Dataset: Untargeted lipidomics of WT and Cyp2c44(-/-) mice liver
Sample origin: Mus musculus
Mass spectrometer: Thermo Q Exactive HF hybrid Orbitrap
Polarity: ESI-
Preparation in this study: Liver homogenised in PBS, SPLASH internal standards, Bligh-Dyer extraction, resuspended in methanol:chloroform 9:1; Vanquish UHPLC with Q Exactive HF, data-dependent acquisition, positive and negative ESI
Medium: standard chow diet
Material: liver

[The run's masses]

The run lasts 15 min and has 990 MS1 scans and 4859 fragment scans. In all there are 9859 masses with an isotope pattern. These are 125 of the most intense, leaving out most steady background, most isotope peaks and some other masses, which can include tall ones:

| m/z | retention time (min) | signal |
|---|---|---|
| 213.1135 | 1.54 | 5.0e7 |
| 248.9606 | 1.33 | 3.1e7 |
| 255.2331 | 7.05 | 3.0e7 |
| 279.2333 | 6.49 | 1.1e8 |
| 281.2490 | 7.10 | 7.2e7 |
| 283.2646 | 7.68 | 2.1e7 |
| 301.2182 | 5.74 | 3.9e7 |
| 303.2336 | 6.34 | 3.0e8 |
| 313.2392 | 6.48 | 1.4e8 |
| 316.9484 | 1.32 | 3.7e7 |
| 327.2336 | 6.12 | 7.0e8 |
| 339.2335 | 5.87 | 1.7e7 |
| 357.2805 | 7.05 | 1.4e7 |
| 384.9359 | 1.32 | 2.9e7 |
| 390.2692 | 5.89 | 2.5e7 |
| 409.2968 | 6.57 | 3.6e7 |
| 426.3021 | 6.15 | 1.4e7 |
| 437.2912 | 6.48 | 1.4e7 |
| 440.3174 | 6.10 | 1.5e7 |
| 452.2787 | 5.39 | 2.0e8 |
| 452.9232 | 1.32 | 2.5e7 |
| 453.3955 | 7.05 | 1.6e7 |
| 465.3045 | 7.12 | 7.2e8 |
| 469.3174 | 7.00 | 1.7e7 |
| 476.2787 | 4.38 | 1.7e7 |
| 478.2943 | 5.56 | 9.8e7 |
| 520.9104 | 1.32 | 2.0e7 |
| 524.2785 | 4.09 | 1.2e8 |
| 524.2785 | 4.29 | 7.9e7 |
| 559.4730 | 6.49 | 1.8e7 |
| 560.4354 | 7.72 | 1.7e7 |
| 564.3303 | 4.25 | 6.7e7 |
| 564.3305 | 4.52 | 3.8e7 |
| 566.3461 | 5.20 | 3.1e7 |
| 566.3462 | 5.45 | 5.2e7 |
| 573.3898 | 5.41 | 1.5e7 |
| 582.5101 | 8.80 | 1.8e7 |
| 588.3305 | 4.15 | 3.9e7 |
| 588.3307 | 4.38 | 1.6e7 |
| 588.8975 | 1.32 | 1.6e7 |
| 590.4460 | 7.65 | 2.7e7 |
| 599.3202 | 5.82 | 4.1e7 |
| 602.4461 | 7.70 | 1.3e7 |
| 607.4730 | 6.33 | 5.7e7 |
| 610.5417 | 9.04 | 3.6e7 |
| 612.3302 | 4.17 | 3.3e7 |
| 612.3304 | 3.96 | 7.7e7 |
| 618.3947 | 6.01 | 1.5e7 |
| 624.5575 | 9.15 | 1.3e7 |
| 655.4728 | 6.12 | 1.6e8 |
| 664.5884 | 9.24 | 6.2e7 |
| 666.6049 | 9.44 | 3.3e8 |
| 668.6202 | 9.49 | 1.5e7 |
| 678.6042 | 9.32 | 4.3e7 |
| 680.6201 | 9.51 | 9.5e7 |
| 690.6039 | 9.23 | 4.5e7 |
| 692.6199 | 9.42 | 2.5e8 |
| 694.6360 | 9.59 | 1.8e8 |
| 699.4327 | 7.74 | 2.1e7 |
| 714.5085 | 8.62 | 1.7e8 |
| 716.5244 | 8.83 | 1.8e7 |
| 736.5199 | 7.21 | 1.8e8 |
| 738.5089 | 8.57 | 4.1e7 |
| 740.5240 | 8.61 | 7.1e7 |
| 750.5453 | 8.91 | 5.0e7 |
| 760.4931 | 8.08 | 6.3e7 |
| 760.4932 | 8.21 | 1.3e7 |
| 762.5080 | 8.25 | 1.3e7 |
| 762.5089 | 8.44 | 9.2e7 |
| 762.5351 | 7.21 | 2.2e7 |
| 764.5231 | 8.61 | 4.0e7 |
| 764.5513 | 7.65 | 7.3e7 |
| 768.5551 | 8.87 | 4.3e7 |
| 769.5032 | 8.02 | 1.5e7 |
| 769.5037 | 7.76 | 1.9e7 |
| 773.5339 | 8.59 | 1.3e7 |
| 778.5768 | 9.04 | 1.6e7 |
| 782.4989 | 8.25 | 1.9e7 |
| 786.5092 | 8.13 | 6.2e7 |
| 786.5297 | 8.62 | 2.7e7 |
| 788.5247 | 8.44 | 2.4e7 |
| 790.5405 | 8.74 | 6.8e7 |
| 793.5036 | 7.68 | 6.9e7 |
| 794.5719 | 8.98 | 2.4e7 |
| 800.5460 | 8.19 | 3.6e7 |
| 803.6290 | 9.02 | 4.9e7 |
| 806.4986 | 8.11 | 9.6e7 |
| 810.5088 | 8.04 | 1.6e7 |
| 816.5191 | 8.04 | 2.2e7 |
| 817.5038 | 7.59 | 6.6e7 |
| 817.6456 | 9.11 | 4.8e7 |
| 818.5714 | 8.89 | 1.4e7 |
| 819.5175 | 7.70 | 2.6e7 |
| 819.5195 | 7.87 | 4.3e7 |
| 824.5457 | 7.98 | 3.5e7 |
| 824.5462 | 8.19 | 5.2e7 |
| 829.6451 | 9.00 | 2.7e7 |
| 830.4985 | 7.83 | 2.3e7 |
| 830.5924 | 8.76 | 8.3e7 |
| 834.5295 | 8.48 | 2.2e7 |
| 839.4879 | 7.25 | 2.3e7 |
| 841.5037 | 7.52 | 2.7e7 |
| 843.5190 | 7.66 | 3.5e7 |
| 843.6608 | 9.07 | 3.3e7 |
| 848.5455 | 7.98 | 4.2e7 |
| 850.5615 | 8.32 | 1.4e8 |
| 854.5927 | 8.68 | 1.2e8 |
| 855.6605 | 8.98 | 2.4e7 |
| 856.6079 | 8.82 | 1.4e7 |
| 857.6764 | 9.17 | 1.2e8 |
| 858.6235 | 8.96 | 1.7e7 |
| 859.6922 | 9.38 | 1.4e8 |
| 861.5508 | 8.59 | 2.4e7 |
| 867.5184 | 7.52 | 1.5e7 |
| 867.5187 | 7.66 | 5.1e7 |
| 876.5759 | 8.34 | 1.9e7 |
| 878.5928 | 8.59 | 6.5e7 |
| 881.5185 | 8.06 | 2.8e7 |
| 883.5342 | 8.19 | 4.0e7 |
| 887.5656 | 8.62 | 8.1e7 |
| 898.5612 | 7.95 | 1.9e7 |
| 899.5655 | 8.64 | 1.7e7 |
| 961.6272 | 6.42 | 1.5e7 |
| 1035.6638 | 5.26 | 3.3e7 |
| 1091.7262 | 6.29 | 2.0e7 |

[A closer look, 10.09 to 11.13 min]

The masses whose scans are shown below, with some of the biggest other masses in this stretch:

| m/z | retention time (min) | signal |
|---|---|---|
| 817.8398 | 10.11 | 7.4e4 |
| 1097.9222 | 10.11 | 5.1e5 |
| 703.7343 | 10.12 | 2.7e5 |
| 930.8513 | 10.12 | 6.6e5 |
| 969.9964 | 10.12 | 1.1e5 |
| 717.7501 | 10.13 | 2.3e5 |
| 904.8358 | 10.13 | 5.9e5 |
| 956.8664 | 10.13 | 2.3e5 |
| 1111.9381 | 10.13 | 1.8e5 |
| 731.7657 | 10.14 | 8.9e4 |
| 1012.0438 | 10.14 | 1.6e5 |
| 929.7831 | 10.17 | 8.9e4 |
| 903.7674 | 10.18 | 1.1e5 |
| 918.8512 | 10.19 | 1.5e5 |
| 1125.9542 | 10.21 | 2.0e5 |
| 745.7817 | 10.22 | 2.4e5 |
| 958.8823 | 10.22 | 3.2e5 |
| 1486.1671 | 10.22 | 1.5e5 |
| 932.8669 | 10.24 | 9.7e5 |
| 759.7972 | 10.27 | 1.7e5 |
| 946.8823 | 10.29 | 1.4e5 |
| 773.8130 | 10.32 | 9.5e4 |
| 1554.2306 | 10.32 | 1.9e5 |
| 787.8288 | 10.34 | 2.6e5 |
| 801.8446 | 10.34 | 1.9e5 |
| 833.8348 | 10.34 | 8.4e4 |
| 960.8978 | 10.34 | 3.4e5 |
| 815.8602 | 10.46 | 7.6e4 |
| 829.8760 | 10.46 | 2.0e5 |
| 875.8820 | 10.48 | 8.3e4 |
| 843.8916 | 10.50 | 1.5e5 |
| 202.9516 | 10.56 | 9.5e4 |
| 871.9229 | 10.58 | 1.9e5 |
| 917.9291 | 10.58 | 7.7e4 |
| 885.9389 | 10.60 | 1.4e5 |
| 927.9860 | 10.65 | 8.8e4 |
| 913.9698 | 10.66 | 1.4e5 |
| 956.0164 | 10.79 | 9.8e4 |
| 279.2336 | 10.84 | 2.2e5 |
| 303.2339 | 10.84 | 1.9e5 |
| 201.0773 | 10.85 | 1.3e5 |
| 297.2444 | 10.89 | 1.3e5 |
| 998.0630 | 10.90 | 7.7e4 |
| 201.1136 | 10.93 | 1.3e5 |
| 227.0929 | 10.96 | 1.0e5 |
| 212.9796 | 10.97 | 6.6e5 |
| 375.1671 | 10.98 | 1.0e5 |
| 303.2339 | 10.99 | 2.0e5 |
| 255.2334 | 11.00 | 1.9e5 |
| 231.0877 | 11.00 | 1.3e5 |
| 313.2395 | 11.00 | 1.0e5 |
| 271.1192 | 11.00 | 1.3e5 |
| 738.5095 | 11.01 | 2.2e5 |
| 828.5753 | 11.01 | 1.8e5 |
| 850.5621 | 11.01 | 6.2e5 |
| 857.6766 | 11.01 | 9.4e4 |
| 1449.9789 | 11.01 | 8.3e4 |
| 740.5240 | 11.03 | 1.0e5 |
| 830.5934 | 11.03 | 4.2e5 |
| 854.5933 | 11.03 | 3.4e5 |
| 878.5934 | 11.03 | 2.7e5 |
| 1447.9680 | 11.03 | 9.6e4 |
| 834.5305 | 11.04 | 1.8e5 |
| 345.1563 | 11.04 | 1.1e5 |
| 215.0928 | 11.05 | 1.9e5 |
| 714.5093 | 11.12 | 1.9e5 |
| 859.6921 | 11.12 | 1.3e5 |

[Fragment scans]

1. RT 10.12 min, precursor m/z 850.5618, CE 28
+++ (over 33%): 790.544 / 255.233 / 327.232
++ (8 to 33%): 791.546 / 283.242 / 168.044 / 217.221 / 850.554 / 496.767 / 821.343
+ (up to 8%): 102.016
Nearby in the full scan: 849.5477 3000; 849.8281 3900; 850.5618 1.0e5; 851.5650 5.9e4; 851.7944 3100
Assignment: Fragments are those of a phosphatidylcholine. Mass fits PC 16:0_22:6, C46H80NO8P, as [M+HCOO]-. Double-bond positions are not determined.
Peak formulas, by exact mass: 168.044: C4H11NO4P- | 255.233: C16H31O2- | 283.242: C21H31- | 327.232: C15H36O5P- | 850.554: C47H81NO10P- precursor

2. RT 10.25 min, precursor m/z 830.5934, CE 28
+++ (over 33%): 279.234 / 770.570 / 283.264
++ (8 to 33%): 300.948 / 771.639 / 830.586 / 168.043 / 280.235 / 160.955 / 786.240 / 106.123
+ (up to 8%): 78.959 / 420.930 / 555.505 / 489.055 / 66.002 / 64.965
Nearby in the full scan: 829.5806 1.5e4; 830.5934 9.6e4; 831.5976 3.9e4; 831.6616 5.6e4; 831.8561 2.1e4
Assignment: Level 3: PC 18:0_18:2 | C44H84NO8P | [M+HCOO]-.
Peak formulas, by exact mass: 78.959: O3P- | 168.043: C4H11NO4P- | 279.234: C18H31O2- | 283.264: C18H35O2- | 770.570: C43H81NO8P- loss of C2H4O2 | 830.586: C45H85NO10P- precursor

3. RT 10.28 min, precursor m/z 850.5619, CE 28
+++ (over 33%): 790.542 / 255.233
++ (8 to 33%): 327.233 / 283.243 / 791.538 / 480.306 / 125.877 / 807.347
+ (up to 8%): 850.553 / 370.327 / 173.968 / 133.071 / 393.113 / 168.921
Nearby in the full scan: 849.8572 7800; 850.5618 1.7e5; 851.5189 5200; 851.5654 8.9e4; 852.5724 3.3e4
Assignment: phosphatidylcholine; PC 16:0_22:6; C46H80NO8P; [M+HCOO]-.
Peak formulas, by exact mass: 173.968: C4NO7- | 255.233: C16H31O2- | 283.243: C21H31- | 327.233: C22H31O2- | 790.542: C45H77NO8P- loss of C2H4O2 | 850.553: C47H81NO10P- precursor

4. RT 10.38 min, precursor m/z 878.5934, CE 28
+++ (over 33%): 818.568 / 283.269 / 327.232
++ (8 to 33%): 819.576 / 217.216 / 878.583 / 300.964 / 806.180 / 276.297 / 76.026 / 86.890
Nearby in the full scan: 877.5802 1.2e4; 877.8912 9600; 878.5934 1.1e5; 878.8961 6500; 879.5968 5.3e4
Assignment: The ion is C49H85NO10P-.

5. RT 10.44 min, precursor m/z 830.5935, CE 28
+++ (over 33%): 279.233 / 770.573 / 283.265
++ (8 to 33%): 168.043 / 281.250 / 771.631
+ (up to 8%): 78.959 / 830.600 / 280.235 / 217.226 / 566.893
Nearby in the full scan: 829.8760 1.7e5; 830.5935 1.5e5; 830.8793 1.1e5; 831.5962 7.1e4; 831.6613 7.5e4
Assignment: PC 18:0_18:2, C44H84NO8P, [M+HCOO]-; phosphatidylcholine by its class-specific fragments.
Peak formulas, by exact mass: 78.959: O3P- | 168.043: C4H11NO4P- | 279.233: C18H31O2- | 281.250: C18H33O2- | 283.265: C18H35O2- | 770.573: C43H81NO8P- loss of C2H4O2 | 830.600: C45H85NO10P- precursor

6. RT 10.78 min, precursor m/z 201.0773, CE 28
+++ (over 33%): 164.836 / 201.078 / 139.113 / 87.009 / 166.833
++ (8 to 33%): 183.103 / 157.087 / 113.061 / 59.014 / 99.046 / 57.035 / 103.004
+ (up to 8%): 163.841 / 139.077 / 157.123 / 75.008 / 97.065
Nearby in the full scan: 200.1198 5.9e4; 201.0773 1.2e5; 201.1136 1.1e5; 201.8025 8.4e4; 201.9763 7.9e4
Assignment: Tentative composition C9H13O5-. This spectrum alone may not be enough to confirm it. The spectrum may be mixed.

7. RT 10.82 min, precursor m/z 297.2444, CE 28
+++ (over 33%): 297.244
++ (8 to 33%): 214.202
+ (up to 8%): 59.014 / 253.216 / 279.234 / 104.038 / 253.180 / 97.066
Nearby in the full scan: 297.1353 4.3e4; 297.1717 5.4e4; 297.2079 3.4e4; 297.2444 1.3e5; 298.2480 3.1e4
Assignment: Tentative composition C18H33O3-. The spectrum may be mixed.

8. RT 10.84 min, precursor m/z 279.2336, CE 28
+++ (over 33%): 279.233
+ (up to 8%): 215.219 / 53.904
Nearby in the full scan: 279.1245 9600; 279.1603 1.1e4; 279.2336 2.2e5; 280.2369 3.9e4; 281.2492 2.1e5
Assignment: Tentative composition C18H31O2-. A better scan would help confirm this.

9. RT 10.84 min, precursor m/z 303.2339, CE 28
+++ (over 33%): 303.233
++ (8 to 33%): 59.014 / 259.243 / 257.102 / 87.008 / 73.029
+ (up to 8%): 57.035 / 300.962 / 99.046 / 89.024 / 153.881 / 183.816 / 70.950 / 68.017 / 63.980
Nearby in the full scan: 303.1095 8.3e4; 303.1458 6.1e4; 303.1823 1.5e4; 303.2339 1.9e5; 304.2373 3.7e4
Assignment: The ion is C20H31O2-. A better scan would help confirm this.

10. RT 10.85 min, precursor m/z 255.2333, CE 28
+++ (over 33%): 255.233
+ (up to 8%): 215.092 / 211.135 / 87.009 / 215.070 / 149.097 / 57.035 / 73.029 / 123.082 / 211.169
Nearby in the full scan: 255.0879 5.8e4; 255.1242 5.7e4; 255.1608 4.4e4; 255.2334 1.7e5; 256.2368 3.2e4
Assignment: Tentative composition C16H31O2-. The spectrum may be mixed.

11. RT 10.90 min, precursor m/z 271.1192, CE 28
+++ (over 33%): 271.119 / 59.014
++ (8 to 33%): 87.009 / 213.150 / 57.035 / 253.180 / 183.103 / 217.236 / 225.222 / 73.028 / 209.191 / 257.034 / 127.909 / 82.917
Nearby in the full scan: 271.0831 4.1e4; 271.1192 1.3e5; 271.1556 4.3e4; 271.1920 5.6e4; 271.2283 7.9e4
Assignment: Tentative composition C13H19O6-. A better scan would help confirm this. The spectrum may be mixed.

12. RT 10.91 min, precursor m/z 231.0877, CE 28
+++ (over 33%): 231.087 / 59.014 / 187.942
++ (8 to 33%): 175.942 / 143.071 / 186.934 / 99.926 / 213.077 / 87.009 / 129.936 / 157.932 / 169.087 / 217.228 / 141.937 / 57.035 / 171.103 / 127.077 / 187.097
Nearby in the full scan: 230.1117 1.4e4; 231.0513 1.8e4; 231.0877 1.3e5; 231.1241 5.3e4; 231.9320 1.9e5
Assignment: The ion is C10H15O6-.

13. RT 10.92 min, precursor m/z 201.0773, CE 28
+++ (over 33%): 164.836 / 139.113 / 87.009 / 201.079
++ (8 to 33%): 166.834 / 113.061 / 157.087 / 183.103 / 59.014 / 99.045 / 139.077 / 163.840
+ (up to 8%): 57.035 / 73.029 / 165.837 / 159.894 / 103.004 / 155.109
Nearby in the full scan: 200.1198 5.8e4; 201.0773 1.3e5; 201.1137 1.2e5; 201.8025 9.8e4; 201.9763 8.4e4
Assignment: Tentative composition C9H13O5-. This spectrum alone may not be enough to confirm it. The spectrum may be mixed.

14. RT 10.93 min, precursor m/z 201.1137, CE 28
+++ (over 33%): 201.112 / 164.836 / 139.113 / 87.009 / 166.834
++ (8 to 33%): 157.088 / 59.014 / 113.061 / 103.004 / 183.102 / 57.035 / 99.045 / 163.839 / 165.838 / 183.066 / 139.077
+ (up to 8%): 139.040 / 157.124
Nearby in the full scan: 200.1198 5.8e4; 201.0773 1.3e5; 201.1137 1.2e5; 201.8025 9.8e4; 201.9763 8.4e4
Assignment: The ion is C10H17O4-. Confidence 0.97. The spectrum may be mixed.
Peak formulas, by exact mass: 57.035: C3H5O- | 59.014: C2H3O2- | 87.009: C3H3O3- | 99.045: C5H7O2- | 103.004: C3H3O4- loss of C7H14 | 113.061: C6H9O2- loss of C4H8O2 | 139.040: C7H7O3- | 139.077: C8H11O2- loss of C2H6O2 | 139.113: C9H15O- loss of CH2O3 | 157.088: C8H13O3- loss of C2H4O | 157.124: C9H17O2- loss of CO2 | 201.112: C10H17O4- precursor

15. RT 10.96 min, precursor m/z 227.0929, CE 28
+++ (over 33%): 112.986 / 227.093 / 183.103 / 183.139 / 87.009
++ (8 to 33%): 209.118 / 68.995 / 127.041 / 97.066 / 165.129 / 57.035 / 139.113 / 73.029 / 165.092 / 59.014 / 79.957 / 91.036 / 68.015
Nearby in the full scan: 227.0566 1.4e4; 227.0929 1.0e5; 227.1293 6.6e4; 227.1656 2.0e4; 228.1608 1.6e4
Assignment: Tentative composition C11H15O5-. The spectrum may be mixed.

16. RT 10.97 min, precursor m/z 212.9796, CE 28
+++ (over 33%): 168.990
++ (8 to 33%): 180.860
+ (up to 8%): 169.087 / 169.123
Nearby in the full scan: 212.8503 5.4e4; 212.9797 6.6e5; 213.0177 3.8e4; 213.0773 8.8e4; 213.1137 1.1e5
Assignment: Tentatively PFBA, O=C(O)C(F)(F)C(F)(F)C(F)(F)F (C4HF7O2, [M-H]-). Confidence 0.58. Likely class: Alkyl halides.
Peak formulas, by exact mass: 168.990: C3F7- loss of CO2
Structure candidates for C4HF7O2 [M-H]-, most likely first: PFBA, O=C(O)C(F)(F)C(F)(F)C(F)(F)F 58% | other 42%

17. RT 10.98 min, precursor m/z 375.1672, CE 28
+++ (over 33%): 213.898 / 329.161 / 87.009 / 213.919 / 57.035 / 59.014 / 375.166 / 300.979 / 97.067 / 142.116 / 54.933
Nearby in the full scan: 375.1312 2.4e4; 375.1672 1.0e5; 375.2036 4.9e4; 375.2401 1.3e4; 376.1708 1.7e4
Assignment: Tentative composition C17H27O9-. Confidence 0.55. The spectrum may be mixed.
Peak formulas, by exact mass: 57.035: C3H5O- | 59.014: C2H3O2- | 87.009: C3H3O3- | 97.067: C6H9O- | 329.161: C16H25O7- loss of CH2O2 | 375.166: C17H27O9- precursor

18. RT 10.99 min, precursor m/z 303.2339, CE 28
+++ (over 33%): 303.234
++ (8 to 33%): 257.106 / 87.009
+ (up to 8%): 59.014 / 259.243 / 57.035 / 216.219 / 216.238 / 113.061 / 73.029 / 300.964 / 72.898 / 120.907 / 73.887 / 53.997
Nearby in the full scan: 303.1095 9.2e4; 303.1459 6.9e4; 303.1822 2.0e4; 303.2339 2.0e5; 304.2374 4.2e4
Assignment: The ion is C20H31O2-. A better scan would help confirm this. The spectrum may be mixed.

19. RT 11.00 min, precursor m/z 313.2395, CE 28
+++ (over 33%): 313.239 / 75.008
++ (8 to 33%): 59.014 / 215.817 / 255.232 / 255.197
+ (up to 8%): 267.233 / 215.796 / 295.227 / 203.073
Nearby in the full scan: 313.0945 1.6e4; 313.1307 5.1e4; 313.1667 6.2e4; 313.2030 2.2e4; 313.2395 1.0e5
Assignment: Tentative composition C18H33O4-. Confidence 0.57. The spectrum may be mixed.
Peak formulas, by exact mass: 59.014: C2H3O2- | 75.008: C2H3O3- | 255.197: C15H27O3- loss of C3H6O | 255.232: C16H31O2- loss of C2H2O2 | 267.233: C17H31O2- loss of CH2O2 | 295.227: C18H31O3- loss of H2O | 313.239: C18H33O4- precursor

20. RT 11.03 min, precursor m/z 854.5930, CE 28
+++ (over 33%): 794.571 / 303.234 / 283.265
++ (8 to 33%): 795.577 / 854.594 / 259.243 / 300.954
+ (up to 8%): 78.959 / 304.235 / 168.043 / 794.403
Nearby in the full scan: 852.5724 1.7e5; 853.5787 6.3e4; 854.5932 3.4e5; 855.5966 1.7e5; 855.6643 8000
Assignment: PC 18:0_20:4, C46H84NO8P, [M+HCOO]-; phosphatidylcholine by its class-specific fragments.
Peak formulas, by exact mass: 78.959: O3P- | 168.043: C4H11NO4P- | 259.243: C19H31- | 283.265: C18H35O2- | 303.234: C20H31O2- | 794.571: C45H81NO8P- loss of C2H4O2 | 854.594: C47H85NO10P- precursor

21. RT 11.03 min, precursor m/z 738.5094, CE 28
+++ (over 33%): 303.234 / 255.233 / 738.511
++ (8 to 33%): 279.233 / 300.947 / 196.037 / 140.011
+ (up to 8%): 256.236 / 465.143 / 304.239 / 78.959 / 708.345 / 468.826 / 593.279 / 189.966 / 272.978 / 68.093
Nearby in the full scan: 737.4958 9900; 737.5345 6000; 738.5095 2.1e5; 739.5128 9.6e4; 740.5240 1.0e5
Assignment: Fragments are those of a phosphatidylethanolamine. Mass fits PE 16:0_20:4, C41H74NO8P, as [M-H]-.
Peak formulas, by exact mass: 78.959: O3P- | 140.011: C2H7NO4P- | 196.037: C5H11NO5P- | 255.233: C16H31O2- | 279.233: C18H31O2- | 303.234: C20H31O2- | 738.511: C41H73NO8P- precursor

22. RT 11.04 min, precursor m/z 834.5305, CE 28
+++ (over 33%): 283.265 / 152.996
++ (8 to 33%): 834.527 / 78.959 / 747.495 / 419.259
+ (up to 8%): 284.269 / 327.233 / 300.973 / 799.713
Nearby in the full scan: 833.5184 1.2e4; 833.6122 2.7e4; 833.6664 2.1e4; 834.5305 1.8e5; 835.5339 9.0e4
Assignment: Level 3: PS 18:0_22:6 | C46H78NO10P | [M-H]-.
Peak formulas, by exact mass: 78.959: O3P- | 152.996: C3H6O5P- | 283.265: C18H35O2- | 327.233: C22H31O2- | 834.527: C46H77NO10P- precursor

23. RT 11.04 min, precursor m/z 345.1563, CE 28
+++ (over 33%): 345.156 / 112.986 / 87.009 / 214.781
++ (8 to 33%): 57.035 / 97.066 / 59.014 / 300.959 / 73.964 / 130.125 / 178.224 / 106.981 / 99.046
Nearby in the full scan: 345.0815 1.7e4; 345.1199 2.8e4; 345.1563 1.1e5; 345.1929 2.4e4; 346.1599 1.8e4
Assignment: Tentative composition C16H25O8-. A better scan would help confirm this.

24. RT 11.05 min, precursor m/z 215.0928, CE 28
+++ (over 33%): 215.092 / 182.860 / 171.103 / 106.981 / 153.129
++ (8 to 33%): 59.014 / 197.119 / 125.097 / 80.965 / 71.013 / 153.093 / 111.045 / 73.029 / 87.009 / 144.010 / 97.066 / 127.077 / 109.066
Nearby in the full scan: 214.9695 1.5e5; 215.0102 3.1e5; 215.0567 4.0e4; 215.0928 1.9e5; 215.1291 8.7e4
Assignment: The ion is C10H15O5-. Confidence 1.00. The spectrum may be mixed.
Peak formulas, by exact mass: 59.014: C2H3O2- | 71.013: C3H3O2- | 73.029: C3H5O2- | 87.009: C3H3O3- | 97.066: C6H9O- | 109.066: C7H9O- | 111.045: C6H7O2- | 125.097: C8H13O- loss of C2H2O4 | 127.077: C7H11O2- loss of C3H4O3 | 153.093: C9H13O2- loss of CH2O3 | 171.103: C9H15O3- loss of CO2 | 215.092: C10H15O5- precursor

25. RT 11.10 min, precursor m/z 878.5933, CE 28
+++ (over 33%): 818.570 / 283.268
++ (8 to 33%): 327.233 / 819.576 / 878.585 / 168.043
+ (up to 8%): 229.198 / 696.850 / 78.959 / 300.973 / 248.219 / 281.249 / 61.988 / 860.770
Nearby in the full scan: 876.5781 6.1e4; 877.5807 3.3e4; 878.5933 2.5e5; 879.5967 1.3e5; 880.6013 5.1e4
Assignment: Likely formula C48H84NO8P ([M+HCOO]-, ion C49H85NO10P-). Confidence 0.98. Likely class: Glycerophospholipids.
Peak formulas, by exact mass: 78.959: O3P- | 168.043: C4H11NO4P- | 281.249: C18H33O2- | 327.233: C22H31O2- | 818.570: C47H81NO8P- loss of C2H4O2 | 878.585: C49H85NO10P- precursor

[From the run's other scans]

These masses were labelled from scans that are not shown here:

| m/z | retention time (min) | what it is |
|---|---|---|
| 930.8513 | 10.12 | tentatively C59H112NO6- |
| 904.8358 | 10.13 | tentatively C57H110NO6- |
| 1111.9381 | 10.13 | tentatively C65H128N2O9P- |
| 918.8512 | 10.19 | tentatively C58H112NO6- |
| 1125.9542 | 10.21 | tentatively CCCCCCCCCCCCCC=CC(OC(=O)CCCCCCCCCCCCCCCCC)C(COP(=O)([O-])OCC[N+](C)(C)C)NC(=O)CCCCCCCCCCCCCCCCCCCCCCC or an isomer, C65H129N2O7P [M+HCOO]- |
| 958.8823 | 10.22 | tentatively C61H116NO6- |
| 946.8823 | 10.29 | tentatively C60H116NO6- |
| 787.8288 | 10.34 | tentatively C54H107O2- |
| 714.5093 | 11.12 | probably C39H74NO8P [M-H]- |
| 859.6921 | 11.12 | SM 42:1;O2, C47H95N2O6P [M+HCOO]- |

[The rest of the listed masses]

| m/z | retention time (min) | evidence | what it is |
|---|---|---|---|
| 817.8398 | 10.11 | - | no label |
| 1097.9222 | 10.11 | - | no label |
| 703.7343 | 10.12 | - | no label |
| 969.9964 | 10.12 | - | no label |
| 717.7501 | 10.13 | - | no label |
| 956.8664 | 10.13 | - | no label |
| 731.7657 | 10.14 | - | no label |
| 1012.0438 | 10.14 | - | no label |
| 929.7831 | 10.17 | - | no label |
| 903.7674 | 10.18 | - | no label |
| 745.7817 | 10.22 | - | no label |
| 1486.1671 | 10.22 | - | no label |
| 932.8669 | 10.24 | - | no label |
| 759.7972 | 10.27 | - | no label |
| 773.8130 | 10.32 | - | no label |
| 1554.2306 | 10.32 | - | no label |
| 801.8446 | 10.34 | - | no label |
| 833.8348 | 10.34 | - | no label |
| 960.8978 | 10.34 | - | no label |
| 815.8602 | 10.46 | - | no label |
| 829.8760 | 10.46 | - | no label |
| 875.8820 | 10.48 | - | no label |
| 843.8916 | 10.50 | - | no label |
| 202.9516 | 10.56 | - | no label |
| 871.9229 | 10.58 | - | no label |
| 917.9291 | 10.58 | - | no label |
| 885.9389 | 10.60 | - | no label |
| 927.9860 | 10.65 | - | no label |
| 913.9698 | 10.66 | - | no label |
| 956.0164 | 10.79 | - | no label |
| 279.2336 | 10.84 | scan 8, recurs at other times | tentatively C18H31O2- (perhaps background, or a peak's tail) |
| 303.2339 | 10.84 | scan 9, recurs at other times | probably C20H31O2- (perhaps background, or a peak's tail) |
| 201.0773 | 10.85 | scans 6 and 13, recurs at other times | tentatively C9H13O5- (the spectrum may be mixed) (perhaps background, or a peak's tail) |
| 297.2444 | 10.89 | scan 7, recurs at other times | tentatively C18H33O3- (the spectrum may be mixed) (perhaps background, or a peak's tail) |
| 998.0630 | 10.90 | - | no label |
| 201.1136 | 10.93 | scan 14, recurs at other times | C10H17O4- (the spectrum may be mixed) (perhaps background, or a peak's tail) |
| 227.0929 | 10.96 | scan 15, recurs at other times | tentatively C11H15O5- (the spectrum may be mixed) (perhaps background, or a peak's tail) |
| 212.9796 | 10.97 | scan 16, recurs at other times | tentatively PFBA, C4HF7O2 [M-H]-, usually a lab contaminant (perhaps background, or a peak's tail) |
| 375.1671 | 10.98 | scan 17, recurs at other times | tentatively C17H27O9- (the spectrum may be mixed) (perhaps background, or a peak's tail) |
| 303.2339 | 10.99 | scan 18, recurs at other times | probably C20H31O2- (the spectrum may be mixed) (perhaps background, or a peak's tail) |
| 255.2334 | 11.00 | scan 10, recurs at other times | tentatively C16H31O2- (the spectrum may be mixed) (perhaps background, or a peak's tail) |
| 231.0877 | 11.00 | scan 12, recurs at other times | probably C10H15O6- (perhaps background, or a peak's tail) |
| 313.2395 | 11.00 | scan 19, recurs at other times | tentatively C18H33O4- (the spectrum may be mixed) (perhaps background, or a peak's tail) |
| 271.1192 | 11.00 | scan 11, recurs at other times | tentatively C13H19O6- (the spectrum may be mixed) (perhaps background, or a peak's tail) |
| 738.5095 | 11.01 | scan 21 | PE 16:0_20:4, C41H74NO8P [M-H]- |
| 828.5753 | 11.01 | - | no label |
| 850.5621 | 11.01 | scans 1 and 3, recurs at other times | PC 16:0_22:6, C46H80NO8P [M+HCOO]- (perhaps background, or a peak's tail) |
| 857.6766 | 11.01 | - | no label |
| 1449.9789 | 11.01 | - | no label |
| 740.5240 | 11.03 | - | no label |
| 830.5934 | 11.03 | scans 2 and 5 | PC 18:0_18:2, C44H84NO8P [M+HCOO]- |
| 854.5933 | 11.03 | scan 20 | PC 18:0_20:4, C46H84NO8P [M+HCOO]- |
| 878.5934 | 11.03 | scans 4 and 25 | probably C48H84NO8P [M+HCOO]- |
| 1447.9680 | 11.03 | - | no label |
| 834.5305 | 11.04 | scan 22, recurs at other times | PS 18:0_22:6, C46H78NO10P [M-H]- (perhaps background, or a peak's tail) |
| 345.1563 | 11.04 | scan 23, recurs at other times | tentatively C16H25O8- (perhaps background, or a peak's tail) |
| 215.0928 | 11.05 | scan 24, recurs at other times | C10H15O5- (the spectrum may be mixed) (perhaps background, or a peak's tail) |